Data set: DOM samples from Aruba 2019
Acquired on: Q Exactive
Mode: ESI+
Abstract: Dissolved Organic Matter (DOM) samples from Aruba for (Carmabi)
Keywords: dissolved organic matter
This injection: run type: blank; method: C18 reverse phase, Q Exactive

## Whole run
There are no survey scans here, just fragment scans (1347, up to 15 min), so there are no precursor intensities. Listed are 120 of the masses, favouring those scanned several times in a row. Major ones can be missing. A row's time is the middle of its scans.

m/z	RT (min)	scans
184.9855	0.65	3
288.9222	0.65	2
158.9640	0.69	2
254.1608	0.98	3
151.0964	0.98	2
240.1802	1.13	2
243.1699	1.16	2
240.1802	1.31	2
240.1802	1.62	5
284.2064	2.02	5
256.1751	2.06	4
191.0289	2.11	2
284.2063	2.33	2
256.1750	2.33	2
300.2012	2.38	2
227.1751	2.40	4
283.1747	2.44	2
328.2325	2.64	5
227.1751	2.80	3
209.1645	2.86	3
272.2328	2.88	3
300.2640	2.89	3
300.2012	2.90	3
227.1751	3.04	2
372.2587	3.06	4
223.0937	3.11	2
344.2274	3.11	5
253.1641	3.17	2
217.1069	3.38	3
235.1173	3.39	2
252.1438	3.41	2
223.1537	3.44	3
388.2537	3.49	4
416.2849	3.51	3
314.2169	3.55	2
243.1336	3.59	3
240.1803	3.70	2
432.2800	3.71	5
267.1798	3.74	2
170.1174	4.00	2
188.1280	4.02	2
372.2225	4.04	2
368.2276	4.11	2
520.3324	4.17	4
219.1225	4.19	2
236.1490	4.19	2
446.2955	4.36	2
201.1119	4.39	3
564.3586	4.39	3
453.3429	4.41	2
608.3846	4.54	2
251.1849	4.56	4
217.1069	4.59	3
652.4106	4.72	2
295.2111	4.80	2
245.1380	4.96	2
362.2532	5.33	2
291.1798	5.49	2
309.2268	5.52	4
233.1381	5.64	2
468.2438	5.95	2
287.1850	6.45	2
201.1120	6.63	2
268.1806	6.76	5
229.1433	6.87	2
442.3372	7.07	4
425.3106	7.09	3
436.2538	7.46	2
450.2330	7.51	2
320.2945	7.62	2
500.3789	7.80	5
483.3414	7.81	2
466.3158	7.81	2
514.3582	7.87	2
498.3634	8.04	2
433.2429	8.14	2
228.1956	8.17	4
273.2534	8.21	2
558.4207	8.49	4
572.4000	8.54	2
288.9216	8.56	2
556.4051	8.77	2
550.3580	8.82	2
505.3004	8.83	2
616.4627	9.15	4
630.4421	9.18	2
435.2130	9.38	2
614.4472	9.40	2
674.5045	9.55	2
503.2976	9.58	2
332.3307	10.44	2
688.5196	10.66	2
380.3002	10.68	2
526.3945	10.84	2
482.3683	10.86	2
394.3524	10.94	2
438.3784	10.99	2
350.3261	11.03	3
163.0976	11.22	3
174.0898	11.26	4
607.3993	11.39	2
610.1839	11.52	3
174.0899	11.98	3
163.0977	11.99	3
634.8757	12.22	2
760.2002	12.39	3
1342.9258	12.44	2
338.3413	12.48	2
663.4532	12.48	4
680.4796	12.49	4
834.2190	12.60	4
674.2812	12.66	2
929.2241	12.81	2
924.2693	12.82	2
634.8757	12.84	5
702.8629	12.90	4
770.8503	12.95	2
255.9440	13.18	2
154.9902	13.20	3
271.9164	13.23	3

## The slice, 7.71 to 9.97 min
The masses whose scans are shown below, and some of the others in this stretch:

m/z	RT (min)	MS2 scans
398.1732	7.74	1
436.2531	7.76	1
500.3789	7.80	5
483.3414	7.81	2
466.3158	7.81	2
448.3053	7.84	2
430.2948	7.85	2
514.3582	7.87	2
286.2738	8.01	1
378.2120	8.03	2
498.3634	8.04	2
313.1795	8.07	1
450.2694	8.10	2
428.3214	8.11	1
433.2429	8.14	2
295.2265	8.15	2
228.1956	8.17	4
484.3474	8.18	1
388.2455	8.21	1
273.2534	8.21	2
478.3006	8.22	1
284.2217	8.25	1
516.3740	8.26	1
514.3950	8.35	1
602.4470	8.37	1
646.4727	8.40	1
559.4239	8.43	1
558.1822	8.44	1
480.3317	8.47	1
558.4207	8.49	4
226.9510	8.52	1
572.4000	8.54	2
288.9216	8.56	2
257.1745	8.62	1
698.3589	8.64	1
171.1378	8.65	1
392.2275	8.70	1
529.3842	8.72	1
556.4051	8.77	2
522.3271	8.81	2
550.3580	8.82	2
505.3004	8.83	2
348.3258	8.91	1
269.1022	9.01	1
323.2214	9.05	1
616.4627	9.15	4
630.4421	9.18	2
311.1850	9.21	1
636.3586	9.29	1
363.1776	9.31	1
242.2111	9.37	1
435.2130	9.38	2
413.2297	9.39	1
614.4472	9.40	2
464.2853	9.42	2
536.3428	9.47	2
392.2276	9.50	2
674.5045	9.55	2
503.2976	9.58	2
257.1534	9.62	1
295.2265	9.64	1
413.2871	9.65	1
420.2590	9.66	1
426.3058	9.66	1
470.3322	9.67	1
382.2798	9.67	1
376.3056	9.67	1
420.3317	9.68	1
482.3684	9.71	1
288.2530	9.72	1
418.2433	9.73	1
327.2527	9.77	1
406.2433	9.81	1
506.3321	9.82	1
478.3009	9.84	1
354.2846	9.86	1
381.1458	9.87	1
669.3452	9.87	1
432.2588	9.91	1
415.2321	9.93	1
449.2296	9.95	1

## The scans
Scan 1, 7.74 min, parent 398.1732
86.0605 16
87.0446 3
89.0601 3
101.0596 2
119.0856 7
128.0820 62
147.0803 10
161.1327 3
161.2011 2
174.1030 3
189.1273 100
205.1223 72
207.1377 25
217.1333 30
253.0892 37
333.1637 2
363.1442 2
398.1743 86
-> C18H28N3O5S+; most likely C18H27N3O5S as [M+H]+. No structure assigned.
Annotated peaks: 86.0605: C4H8NO+; 119.0856: C9H11+; 128.0820: C5H10N3O+; 147.0803: C10H11O+; 189.1273: C13H17O+; 205.1223: C13H17O2+; 207.1377: C13H19O2+; 217.1333: C13H17N2O+; 253.0892: C13H17O3S+; 398.1743: C18H28N3O5S+ precursor

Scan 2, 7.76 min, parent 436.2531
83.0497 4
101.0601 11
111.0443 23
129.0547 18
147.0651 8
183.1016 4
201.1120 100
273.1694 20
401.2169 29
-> [M+NH4]+ of C20H34O9, probably (AA-BD)2 linear, O=C(O)CCCCC(=O)OCCCCOC(=O)CCCCC(=O)OCCCCO. Likely class: Hydroxy acids and derivatives.
Annotated peaks: 101.0601: C5H9O2+; 111.0443: C6H7O2+; 129.0547: C6H9O3+; 147.0651: C6H11O4+; 201.1120: C10H17O4+; 273.1694: C14H25O5+; 401.2169: C20H33O8+
Structure candidates for C20H34O9 [M+NH4]+, most likely first: (AA-BD)2 linear, O=C(O)CCCCC(=O)OCCCCOC(=O)CCCCC(=O)OCCCCO, p=80%; other, p=20%

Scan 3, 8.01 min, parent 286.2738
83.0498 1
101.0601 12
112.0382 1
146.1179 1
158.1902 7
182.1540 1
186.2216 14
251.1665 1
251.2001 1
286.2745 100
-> C17H36NO2+; most likely C17H36NO2 as [M]+. No structure assigned. Likely class: Fatty Acyls.
Annotated peaks: 83.0498: C5H7O+; 101.0601: C5H9O2+; 146.1179: C7H16NO2+; 158.1902: C10H24N+; 186.2216: C12H28N+; 286.2745: C17H36NO2+ precursor
Structure candidates for C17H36NO2 [M]+, most likely first: CCCCCCCCCC[N+](C)(C)CCCCC(=O)O (in silico), p=19%; other, p=81%

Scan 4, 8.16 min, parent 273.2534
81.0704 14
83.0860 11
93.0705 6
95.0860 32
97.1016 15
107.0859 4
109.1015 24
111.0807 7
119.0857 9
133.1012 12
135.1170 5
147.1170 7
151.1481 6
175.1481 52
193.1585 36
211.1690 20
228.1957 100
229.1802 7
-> Mass differences fit C2H7N to 228.1957. Small ions: 151.1481 C11H19+, 97.1016 C7H13+, 83.0860 C6H11+. Tentative formulas, best first: C15H33N2O2+ 0.26. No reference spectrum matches.

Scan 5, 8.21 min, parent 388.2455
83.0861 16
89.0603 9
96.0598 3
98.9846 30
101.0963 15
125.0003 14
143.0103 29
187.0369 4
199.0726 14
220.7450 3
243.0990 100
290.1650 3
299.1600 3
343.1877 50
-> C16H39NO7P+; most likely C16H35O7P as [M+NH4]+. No structure assigned. Likely class: Organic phosphoric acids and derivatives.
Annotated peaks: 83.0861: C6H11+; 89.0603: C4H9O2+; 98.9846: H4O4P+; 101.0963: C6H13O+; 125.0003: C2H6O4P+; 143.0103: C2H8O5P+; 199.0726: C6H16O5P+; 243.0990: C8H20O6P+; 343.1877: C14H32O7P+
Structure candidates for C16H35O7P [M+NH4]+, most likely first: CCCCOCCOP(=O)(OCCOCC)OCCOCCCC (in silico), p=10%; other, p=90%

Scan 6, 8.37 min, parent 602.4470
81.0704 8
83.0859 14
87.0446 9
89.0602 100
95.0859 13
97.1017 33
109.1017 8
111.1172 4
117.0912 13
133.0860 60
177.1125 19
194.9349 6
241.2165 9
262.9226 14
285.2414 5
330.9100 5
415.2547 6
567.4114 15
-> C29H64NO11+; most likely C29H60O11 as [M+NH4]+. No structure assigned.
Annotated peaks: 81.0704: C6H9+; 83.0859: C6H11+; 87.0446: C4H7O2+; 89.0602: C4H9O2+; 95.0859: C7H11+; 97.1017: C7H13+; 109.1017: C8H13+; 111.1172: C8H15+; 117.0912: C6H13O2+; 133.0860: C6H13O3+; 177.1125: C8H17O4+; 241.2165: C15H29O2+; 415.2547: C18H39O10+; 567.4114: C29H59O10+
Structure candidates for C29H60O11 [M+NH4]+, most likely first: CCCCCCCCCCCCC(OO)OCCOCCOCCOCCOCCOCCOCCOCCO, p=17%; OCCCCCCCCCCCOCCOCCOCCOCCOCCOCCOCCOCCOCCO (in silico), p=12%; CCCCCCCCCC(O)COCCOCCOCCOCCOCCOCCOCCOCCOCCO, p=7%; other, p=64%

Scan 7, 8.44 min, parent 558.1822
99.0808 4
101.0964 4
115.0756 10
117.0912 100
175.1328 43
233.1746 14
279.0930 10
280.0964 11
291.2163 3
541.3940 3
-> Small ions: 117.0912 C6H13O2+, 115.0756 C6H11O2+. No formula scored well. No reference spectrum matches.

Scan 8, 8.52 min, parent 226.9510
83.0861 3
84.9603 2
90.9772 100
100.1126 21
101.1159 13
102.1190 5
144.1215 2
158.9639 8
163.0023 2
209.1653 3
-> Reads as salt cluster ion.

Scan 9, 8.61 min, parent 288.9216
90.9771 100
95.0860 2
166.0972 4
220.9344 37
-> Reads as inorganic or metal-containing ion. This scan alone may not settle the call.

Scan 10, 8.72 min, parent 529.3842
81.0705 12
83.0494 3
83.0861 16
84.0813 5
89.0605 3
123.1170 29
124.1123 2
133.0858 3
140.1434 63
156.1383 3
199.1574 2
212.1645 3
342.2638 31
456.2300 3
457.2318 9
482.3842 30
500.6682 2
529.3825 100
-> Best ion formula, uncertain: C28H53N2O7+.
Annotated peaks: 81.0705: C6H9+; 83.0494: C5H7O+; 83.0861: C6H11+; 84.0813: C5H10N+; 123.1170: C9H15+; 140.1434: C9H18N+; 156.1383: C9H18NO+; 212.1645: C12H22NO2+; 342.2638: C19H36NO4+; 529.3825: C28H53N2O7+ precursor

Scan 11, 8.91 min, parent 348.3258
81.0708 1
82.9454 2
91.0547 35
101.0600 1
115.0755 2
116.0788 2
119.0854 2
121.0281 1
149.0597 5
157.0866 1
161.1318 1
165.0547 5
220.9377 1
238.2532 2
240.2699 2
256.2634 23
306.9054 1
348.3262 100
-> Best ion formula, uncertain: C23H42NO+. This spectrum alone may not be enough to confirm it.
Annotated peaks: 91.0547: C7H7+; 119.0854: C9H11+; 238.2532: C16H32N+; 240.2699: C16H34N+; 256.2634: C16H34NO+; 348.3262: C23H42NO+ precursor

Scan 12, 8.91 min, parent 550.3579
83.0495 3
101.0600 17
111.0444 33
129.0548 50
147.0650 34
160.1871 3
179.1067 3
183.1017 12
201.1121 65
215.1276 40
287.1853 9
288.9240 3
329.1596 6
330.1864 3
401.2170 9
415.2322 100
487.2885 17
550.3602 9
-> Best ion formula, uncertain: C27H52NO10+.
Annotated peaks: 101.0600: C5H9O2+; 111.0444: C6H7O2+; 129.0548: C6H9O3+; 147.0650: C6H11O4+; 183.1017: C10H15O3+; 201.1121: C10H17O4+; 215.1276: C11H19O4+; 287.1853: C15H27O5+; 550.3602: C27H52NO10+ precursor

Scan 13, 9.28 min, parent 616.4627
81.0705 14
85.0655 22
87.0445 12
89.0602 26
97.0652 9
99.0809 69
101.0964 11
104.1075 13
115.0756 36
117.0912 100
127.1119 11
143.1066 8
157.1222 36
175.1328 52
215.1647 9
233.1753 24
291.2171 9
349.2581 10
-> [M+NH4]+ of C30H62O11; a weak lead is PPG (10), CC(O)COC(C)COC(C)COC(C)COC(C)COC(C)COC(C)COC(C)COC(C)COC(C)CO or something close to it. Likely class: Organooxygen compounds.
Annotated peaks: 81.0705: C6H9+; 85.0655: C5H9O+; 87.0445: C4H7O2+; 89.0602: C4H9O2+; 97.0652: C6H9O+; 99.0809: C6H11O+; 101.0964: C6H13O+; 115.0756: C6H11O2+; 117.0912: C6H13O2+; 127.1119: C8H15O+; 143.1066: C8H15O2+; 157.1222: C9H17O2+; 175.1328: C9H19O3+; 215.1647: C12H23O3+; 233.1753: C12H25O4+; 291.2171: C15H31O5+

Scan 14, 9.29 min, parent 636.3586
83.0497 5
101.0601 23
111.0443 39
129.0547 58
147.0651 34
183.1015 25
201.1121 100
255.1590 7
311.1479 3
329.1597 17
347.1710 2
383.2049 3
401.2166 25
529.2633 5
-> C30H54NO13+; most likely C30H50O13 as [M+NH4]+. No structure assigned.
Annotated peaks: 83.0497: C5H7O+; 101.0601: C5H9O2+; 111.0443: C6H7O2+; 129.0547: C6H9O3+; 147.0651: C6H11O4+; 183.1015: C10H15O3+; 201.1121: C10H17O4+; 255.1590: C14H23O4+; 329.1597: C16H25O7+; 401.2166: C20H33O8+
Structure candidates for C30H50O13 [M+NH4]+, most likely first: O=C(O)CCCCC(=O)OCCCCOC(=O)CCCCC(=O)OCCCCOC(=O)CCCCC(=O)OCCCCO (in silico), p=19%; other, p=81%

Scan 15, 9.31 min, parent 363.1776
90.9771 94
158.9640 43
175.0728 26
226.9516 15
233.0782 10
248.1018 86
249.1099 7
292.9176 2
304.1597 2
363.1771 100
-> Composition C18H28NaO6+; not identified further. This ion alone may not settle the call.

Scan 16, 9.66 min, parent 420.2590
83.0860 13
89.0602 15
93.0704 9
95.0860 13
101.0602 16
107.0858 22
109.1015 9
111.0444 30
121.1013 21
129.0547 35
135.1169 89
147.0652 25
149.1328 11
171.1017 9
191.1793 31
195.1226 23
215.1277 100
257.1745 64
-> Best ion formula, uncertain: C20H38NO8+.
Annotated peaks: 83.0860: C6H11+; 89.0602: C4H9O2+; 93.0704: C7H9+; 95.0860: C7H11+; 101.0602: C5H9O2+; 107.0858: C8H11+; 109.1015: C8H13+; 111.0444: C6H7O2+; 121.1013: C9H13+; 129.0547: C6H9O3+; 135.1169: C10H15+; 147.0652: C6H11O4+; 149.1328: C11H17+; 171.1017: C9H15O3+; 191.1793: C14H23+; 195.1226: C8H19O5+; 215.1277: C11H19O4+; 257.1745: C14H25O4+

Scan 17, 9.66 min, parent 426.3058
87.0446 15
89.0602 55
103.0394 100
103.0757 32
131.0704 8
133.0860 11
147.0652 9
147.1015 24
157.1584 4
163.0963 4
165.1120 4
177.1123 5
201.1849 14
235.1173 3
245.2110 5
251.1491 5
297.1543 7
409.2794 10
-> [M+NH4]+ of C20H40O8; a weak lead is CCCCCCCCOCCOCCOCCOCCOCCOCC(=O)O or something close to it.
Annotated peaks: 87.0446: C4H7O2+; 89.0602: C4H9O2+; 103.0394: C4H7O3+; 103.0757: C5H11O2+; 131.0704: C6H11O3+; 133.0860: C6H13O3+; 147.0652: C6H11O4+; 147.1015: C7H15O3+; 163.0963: C7H15O4+; 165.1120: C7H17O4+; 177.1123: C8H17O4+; 201.1849: C12H25O2+; 245.2110: C14H29O3+; 251.1491: C11H23O6+; 297.1543: C12H25O8+; 409.2794: C20H41O8+
Structure candidates for C20H40O8 [M+NH4]+, most likely first: CCCCCCCCOCCOCCOCCOCCOCCOCC(=O)O, p=26%; other, p=74%

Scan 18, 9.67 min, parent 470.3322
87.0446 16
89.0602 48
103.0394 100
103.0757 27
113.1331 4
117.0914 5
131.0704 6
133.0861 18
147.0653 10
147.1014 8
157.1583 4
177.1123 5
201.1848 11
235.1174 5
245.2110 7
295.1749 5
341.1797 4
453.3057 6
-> C22H48NO9+; most likely C22H44O9 as [M+NH4]+. No structure assigned.
Annotated peaks: 87.0446: C4H7O2+; 89.0602: C4H9O2+; 103.0394: C4H7O3+; 103.0757: C5H11O2+; 113.1331: C8H17+; 117.0914: C6H13O2+; 131.0704: C6H11O3+; 133.0861: C6H13O3+; 147.0653: C6H11O4+; 147.1014: C7H15O3+; 157.1583: C10H21O+; 177.1123: C8H17O4+; 201.1848: C12H25O2+; 235.1174: C10H19O6+; 245.2110: C14H29O3+; 295.1749: C13H27O7+; 453.3057: C22H45O9+
Structure candidates for C22H44O9 [M+NH4]+, most likely first: CCCCCCCCOCCOCCOCCOCCOCCOCCOCC(=O)O, p=47%; other, p=53%

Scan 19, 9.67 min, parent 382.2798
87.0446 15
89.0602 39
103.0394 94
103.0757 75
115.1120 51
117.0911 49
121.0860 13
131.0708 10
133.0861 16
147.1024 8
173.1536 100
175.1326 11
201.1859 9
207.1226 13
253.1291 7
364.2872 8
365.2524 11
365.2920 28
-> Best ion formula, uncertain: C18H40NO7+.
Annotated peaks: 87.0446: C4H7O2+; 89.0602: C4H9O2+; 103.0394: C4H7O3+; 103.0757: C5H11O2+; 115.1120: C7H15O+; 117.0911: C6H13O2+; 121.0860: C5H13O3+; 131.0708: C6H11O3+; 133.0861: C6H13O3+; 147.1024: C7H15O3+; 173.1536: C10H21O2+; 175.1326: C9H19O3+; 201.1859: C12H25O2+; 207.1226: C9H19O5+; 253.1291: C10H21O7+

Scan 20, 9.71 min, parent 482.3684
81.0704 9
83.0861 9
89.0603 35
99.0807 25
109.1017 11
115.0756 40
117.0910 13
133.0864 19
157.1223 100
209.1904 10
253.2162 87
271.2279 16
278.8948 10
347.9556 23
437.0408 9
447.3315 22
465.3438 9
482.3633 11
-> C24H52NO8+; most likely C24H48O8 as [M+NH4]+. No structure assigned. This scan alone may not settle the call.
Annotated peaks: 81.0704: C6H9+; 83.0861: C6H11+; 89.0603: C4H9O2+; 99.0807: C6H11O+; 109.1017: C8H13+; 115.0756: C6H11O2+; 117.0910: C6H13O2+; 133.0864: C6H13O3+; 157.1223: C9H17O2+; 209.1904: C14H25O+; 253.2162: C16H29O2+; 447.3315: C24H47O7+; 465.3438: C24H49O8+

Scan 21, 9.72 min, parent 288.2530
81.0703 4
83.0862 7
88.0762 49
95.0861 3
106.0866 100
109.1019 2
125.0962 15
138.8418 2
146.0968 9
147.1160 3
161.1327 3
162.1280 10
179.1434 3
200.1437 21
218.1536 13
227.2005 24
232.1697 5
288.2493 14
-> [M+H]+ of C16H33NO3; a weak lead is Lauryl diethanolamide, CCCCCCCCCCCC(=O)N(CCO)CCO or something close to it. Likely class: Fatty Acyls.
Annotated peaks: 83.0862: C6H11+; 88.0762: C4H10NO+; 106.0866: C4H12NO2+; 125.0962: C8H13O+; 227.2005: C14H27O2+

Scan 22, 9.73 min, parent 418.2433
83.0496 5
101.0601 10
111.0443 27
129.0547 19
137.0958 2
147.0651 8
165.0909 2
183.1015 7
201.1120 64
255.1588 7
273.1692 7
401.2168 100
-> Composition C20H36NO8+; not identified further. Likely class: Carboxylic acids and derivatives.
Annotated peaks: 83.0496: C5H7O+; 101.0601: C5H9O2+; 111.0443: C6H7O2+; 129.0547: C6H9O3+; 147.0651: C6H11O4+; 183.1015: C10H15O3+; 201.1120: C10H17O4+; 255.1588: C14H23O4+; 273.1692: C14H25O5+; 401.2168: C20H33O8+

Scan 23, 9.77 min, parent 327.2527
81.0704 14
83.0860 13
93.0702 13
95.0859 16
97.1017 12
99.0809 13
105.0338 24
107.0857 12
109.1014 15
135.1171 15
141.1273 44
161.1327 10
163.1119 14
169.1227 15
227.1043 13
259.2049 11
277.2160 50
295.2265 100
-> C19H35O4+; most likely C19H34O4 as [M+H]+. No structure assigned. Likely class: Fatty Acyls.
Annotated peaks: 81.0704: C6H9+; 83.0860: C6H11+; 93.0702: C7H9+; 95.0859: C7H11+; 97.1017: C7H13+; 99.0809: C6H11O+; 105.0338: C7H5O+; 107.0857: C8H11+; 109.1014: C8H13+; 135.1171: C10H15+; 141.1273: C9H17O+; 161.1327: C12H17+; 163.1119: C11H15O+; 169.1227: C10H17O2+; 277.2160: C18H29O2+; 295.2265: C18H31O3+
Structure candidates for C19H34O4 [M+H]+, most likely first: CCCCCC(=O)CCCC(=O)CCCCCCCC(=O)OC (in silico), p=9%; methyl 9,12-dioxooctadecanoate, CCCCCCC(=O)CCC(=O)CCCCCCCC(=O)OC, p=7%; other, p=84%

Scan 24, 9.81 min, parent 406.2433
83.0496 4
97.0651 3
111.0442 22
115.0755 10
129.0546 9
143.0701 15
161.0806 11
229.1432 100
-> C19H36NO8+; most likely C19H32O8 as [M+NH4]+. No structure assigned.
Annotated peaks: 83.0496: C5H7O+; 111.0442: C6H7O2+; 115.0755: C6H11O2+; 129.0546: C6H9O3+; 143.0701: C7H11O3+; 161.0806: C7H13O4+; 229.1432: C12H21O4+
Structure candidates for C19H32O8 [M+NH4]+, most likely first: COC(=O)CCCCC(=O)OCC(C)(C)COC(=O)CCCCC(=O)OC (in silico), p=12%; other, p=88%

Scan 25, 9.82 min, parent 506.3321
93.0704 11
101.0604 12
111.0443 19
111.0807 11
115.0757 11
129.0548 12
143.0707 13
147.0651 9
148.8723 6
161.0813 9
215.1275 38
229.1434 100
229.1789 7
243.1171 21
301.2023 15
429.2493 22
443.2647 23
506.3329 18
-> C25H48NO9+; most likely C25H44O9 as [M+NH4]+. No structure assigned.
Annotated peaks: 93.0704: C7H9+; 101.0604: C5H9O2+; 111.0443: C6H7O2+; 111.0807: C7H11O+; 115.0757: C6H11O2+; 129.0548: C6H9O3+; 143.0707: C7H11O3+; 147.0651: C6H11O4+; 161.0813: C7H13O4+; 215.1275: C11H19O4+; 229.1434: C12H21O4+; 243.1171: C19H15+; 301.2023: C16H29O5+; 429.2493: C22H37O8+; 443.2647: C23H39O8+; 506.3329: C25H48NO9+ precursor

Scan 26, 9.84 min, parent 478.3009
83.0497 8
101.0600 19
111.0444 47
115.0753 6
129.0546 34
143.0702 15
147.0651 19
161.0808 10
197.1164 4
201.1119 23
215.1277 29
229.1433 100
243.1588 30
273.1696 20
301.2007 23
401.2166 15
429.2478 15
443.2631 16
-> C23H44NO9+; most likely C23H40O9 as [M+NH4]+. No structure assigned.
Annotated peaks: 83.0497: C5H7O+; 101.0600: C5H9O2+; 111.0444: C6H7O2+; 115.0753: C6H11O2+; 129.0546: C6H9O3+; 143.0702: C7H11O3+; 147.0651: C6H11O4+; 161.0808: C7H13O4+; 201.1119: C10H17O4+; 215.1277: C11H19O4+; 229.1433: C12H21O4+; 243.1588: C13H23O4+; 273.1696: C14H25O5+; 301.2007: C16H29O5+; 401.2166: C20H33O8+; 429.2478: C22H37O8+

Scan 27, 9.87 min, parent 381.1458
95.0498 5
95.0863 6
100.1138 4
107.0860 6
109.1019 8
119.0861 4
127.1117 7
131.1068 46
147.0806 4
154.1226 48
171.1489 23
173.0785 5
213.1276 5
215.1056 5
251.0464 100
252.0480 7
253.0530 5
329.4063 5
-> Small ions: 171.1489 C9H19N2O+, 154.1226 C9H16NO+, 131.1068 C7H15O2+, 127.1117 C8H15O+, 107.0860 C8H11+. No formula scored well. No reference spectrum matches.

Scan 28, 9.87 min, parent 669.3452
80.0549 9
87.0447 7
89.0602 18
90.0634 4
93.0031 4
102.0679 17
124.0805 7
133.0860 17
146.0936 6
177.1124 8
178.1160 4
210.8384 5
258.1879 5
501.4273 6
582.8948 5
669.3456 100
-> Small ions: 133.0860 C6H13O3+, 89.0602 C4H9O2+. Possible markers: 133.0860 (polyethylene glycol unit), 89.0602 (polyethylene glycol unit). No formula scored well. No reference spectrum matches.

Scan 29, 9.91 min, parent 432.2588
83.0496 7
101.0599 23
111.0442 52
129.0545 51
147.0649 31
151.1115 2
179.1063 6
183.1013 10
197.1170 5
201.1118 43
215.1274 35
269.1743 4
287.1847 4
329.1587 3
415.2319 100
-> C21H38NO8+; most likely C21H34O8 as [M+NH4]+. No structure assigned.
Annotated peaks: 83.0496: C5H7O+; 101.0599: C5H9O2+; 111.0442: C6H7O2+; 129.0545: C6H9O3+; 147.0649: C6H11O4+; 179.1063: C11H15O2+; 183.1013: C10H15O3+; 197.1170: C11H17O3+; 201.1118: C10H17O4+; 215.1274: C11H19O4+; 415.2319: C21H35O8+

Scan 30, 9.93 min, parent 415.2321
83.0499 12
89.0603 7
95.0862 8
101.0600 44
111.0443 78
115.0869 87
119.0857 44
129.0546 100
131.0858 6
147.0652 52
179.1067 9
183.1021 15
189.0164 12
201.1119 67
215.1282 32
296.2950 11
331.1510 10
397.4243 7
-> Comes out with scan 29, and the two masses fit one molecule, C21H34O8, as [M+NH4]+ there and [M+H]+ here. The ion is then C21H35O8+.
Annotated peaks: 83.0499: C5H7O+; 89.0603: C4H9O2+; 95.0862: C7H11+; 101.0600: C5H9O2+; 111.0443: C6H7O2+; 119.0857: C9H11+; 129.0546: C6H9O3+; 131.0858: C10H11+; 147.0652: C6H11O4+; 179.1067: C11H15O2+; 183.1021: C10H15O3+; 201.1119: C10H17O4+; 215.1282: C11H19O4+

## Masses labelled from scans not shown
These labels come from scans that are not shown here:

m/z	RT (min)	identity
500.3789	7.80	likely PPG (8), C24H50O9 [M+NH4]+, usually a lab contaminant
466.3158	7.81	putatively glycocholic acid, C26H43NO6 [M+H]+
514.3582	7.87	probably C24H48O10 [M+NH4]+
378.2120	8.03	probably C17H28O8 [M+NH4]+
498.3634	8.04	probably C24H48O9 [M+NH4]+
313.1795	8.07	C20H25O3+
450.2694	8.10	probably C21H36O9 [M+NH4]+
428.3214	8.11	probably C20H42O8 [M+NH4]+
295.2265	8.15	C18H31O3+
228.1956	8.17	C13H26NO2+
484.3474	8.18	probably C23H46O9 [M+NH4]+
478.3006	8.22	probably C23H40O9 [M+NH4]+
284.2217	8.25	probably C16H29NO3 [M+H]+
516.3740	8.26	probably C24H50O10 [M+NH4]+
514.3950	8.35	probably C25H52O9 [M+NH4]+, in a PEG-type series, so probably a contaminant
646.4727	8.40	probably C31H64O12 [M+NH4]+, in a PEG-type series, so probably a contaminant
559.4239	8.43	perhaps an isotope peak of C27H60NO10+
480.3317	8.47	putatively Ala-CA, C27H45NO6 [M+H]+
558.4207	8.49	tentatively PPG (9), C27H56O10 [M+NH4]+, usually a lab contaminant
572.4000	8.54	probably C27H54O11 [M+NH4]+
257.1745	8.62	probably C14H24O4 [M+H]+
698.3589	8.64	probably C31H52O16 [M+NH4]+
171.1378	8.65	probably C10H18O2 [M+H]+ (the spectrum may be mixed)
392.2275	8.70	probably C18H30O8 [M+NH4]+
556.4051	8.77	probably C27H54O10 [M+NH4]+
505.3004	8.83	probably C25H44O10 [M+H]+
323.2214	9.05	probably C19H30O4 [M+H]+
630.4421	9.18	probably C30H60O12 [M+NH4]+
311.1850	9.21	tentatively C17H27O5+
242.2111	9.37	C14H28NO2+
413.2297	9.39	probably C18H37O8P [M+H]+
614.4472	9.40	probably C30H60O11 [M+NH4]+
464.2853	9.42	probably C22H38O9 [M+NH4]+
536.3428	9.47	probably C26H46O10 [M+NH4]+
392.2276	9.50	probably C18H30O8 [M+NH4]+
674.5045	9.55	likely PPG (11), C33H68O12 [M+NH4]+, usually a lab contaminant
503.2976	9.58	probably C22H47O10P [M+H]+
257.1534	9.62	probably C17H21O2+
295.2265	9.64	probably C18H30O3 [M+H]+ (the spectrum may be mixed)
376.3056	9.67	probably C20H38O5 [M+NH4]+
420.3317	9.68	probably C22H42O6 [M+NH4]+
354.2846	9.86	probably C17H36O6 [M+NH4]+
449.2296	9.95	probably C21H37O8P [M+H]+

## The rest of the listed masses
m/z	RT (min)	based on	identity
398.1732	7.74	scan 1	probably C18H27N3O5S [M+H]+
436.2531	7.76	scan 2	likely (AA-BD)2 linear, C20H34O9 [M+NH4]+, usually a lab contaminant
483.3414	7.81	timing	probably [M+NH4]+ of the molecule that gives 466.3158 (putatively glycocholic acid)
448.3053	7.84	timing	probably [M+H-H2O]+ of the molecule that gives 466.3158 (putatively glycocholic acid)
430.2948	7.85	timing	probably [M+H-2H2O]+ of the molecule that gives 466.3158 (putatively glycocholic acid)
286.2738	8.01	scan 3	probably C17H36NO2 [M]+
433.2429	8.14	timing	probably [M+H]+ of the molecule that gives 450.2694 (C21H36O9)
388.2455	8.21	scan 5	probably C16H35O7P [M+NH4]+
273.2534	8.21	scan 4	unknown
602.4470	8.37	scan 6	probably C29H60O11 [M+NH4]+, in a PEG-type series, so probably a contaminant
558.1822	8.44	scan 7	unknown
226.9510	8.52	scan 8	probably a salt cluster ion
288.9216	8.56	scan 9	probably an inorganic or metal-containing ion
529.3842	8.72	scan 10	tentatively C28H53N2O7+
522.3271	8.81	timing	probably [M+NH4]+ of the molecule that gives 505.3004 (C25H44O10)
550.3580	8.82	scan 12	tentatively C27H52NO10+
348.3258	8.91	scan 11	tentatively C23H42NO+
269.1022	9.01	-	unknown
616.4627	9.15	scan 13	tentatively PPG (10) or an isomer, C30H62O11 [M+NH4]+, usually a lab contaminant
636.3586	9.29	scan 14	probably C30H50O13 [M+NH4]+
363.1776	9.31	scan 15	probably C18H28NaO6+
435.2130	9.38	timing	probably [M+Na]+ of the molecule that gives 413.2297 (C18H37O8P)
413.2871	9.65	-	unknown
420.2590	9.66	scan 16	tentatively C20H38NO8+
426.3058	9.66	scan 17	tentatively CCCCCCCCOCCOCCOCCOCCOCCOCC(=O)O or an isomer, C20H40O8 [M+NH4]+, usually a lab contaminant
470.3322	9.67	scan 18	probably C22H44O9 [M+NH4]+
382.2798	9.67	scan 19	tentatively C18H40NO7+
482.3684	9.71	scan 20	probably C24H48O8 [M+NH4]+
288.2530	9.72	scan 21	tentatively Lauryl diethanolamide or an isomer, C16H33NO3 [M+H]+, usually a lab contaminant
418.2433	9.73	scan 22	C20H36NO8+
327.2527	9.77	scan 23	probably C19H34O4 [M+H]+
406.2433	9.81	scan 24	probably C19H32O8 [M+NH4]+
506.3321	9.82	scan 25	probably C25H44O9 [M+NH4]+
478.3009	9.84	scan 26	probably C23H40O9 [M+NH4]+
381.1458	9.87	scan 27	unknown
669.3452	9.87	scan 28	unknown
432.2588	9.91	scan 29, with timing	probably [M+NH4]+ of the molecule that gives 415.2321 (C21H34O8)
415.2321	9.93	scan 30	probably C21H34O8 [M+H]+

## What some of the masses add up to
- At 7.81 min, 4 masses probably come from one molecule, putatively glycocholic acid (C26H43NO6): 466.3158 [M+H]+, 483.3414 [M+NH4]+, 448.3053 [M+H-H2O]+ and 430.2948 [M+H-2H2O]+.
- At 8.10 min, 2 masses probably come from one molecule, C21H36O9: 450.2694 [M+NH4]+ and 433.2429 [M+H]+.
- At 8.83 min, 2 masses probably come from one molecule, C25H44O10: 505.3004 [M+H]+ and 522.3271 [M+NH4]+.
- At 9.39 min, 2 masses probably come from one molecule, C18H37O8P: 413.2297 [M+H]+ and 435.2130 [M+Na]+.
- At 9.93 min, 2 masses probably come from one molecule, C21H34O8: 415.2321 [M+H]+ and 432.2588 [M+NH4]+.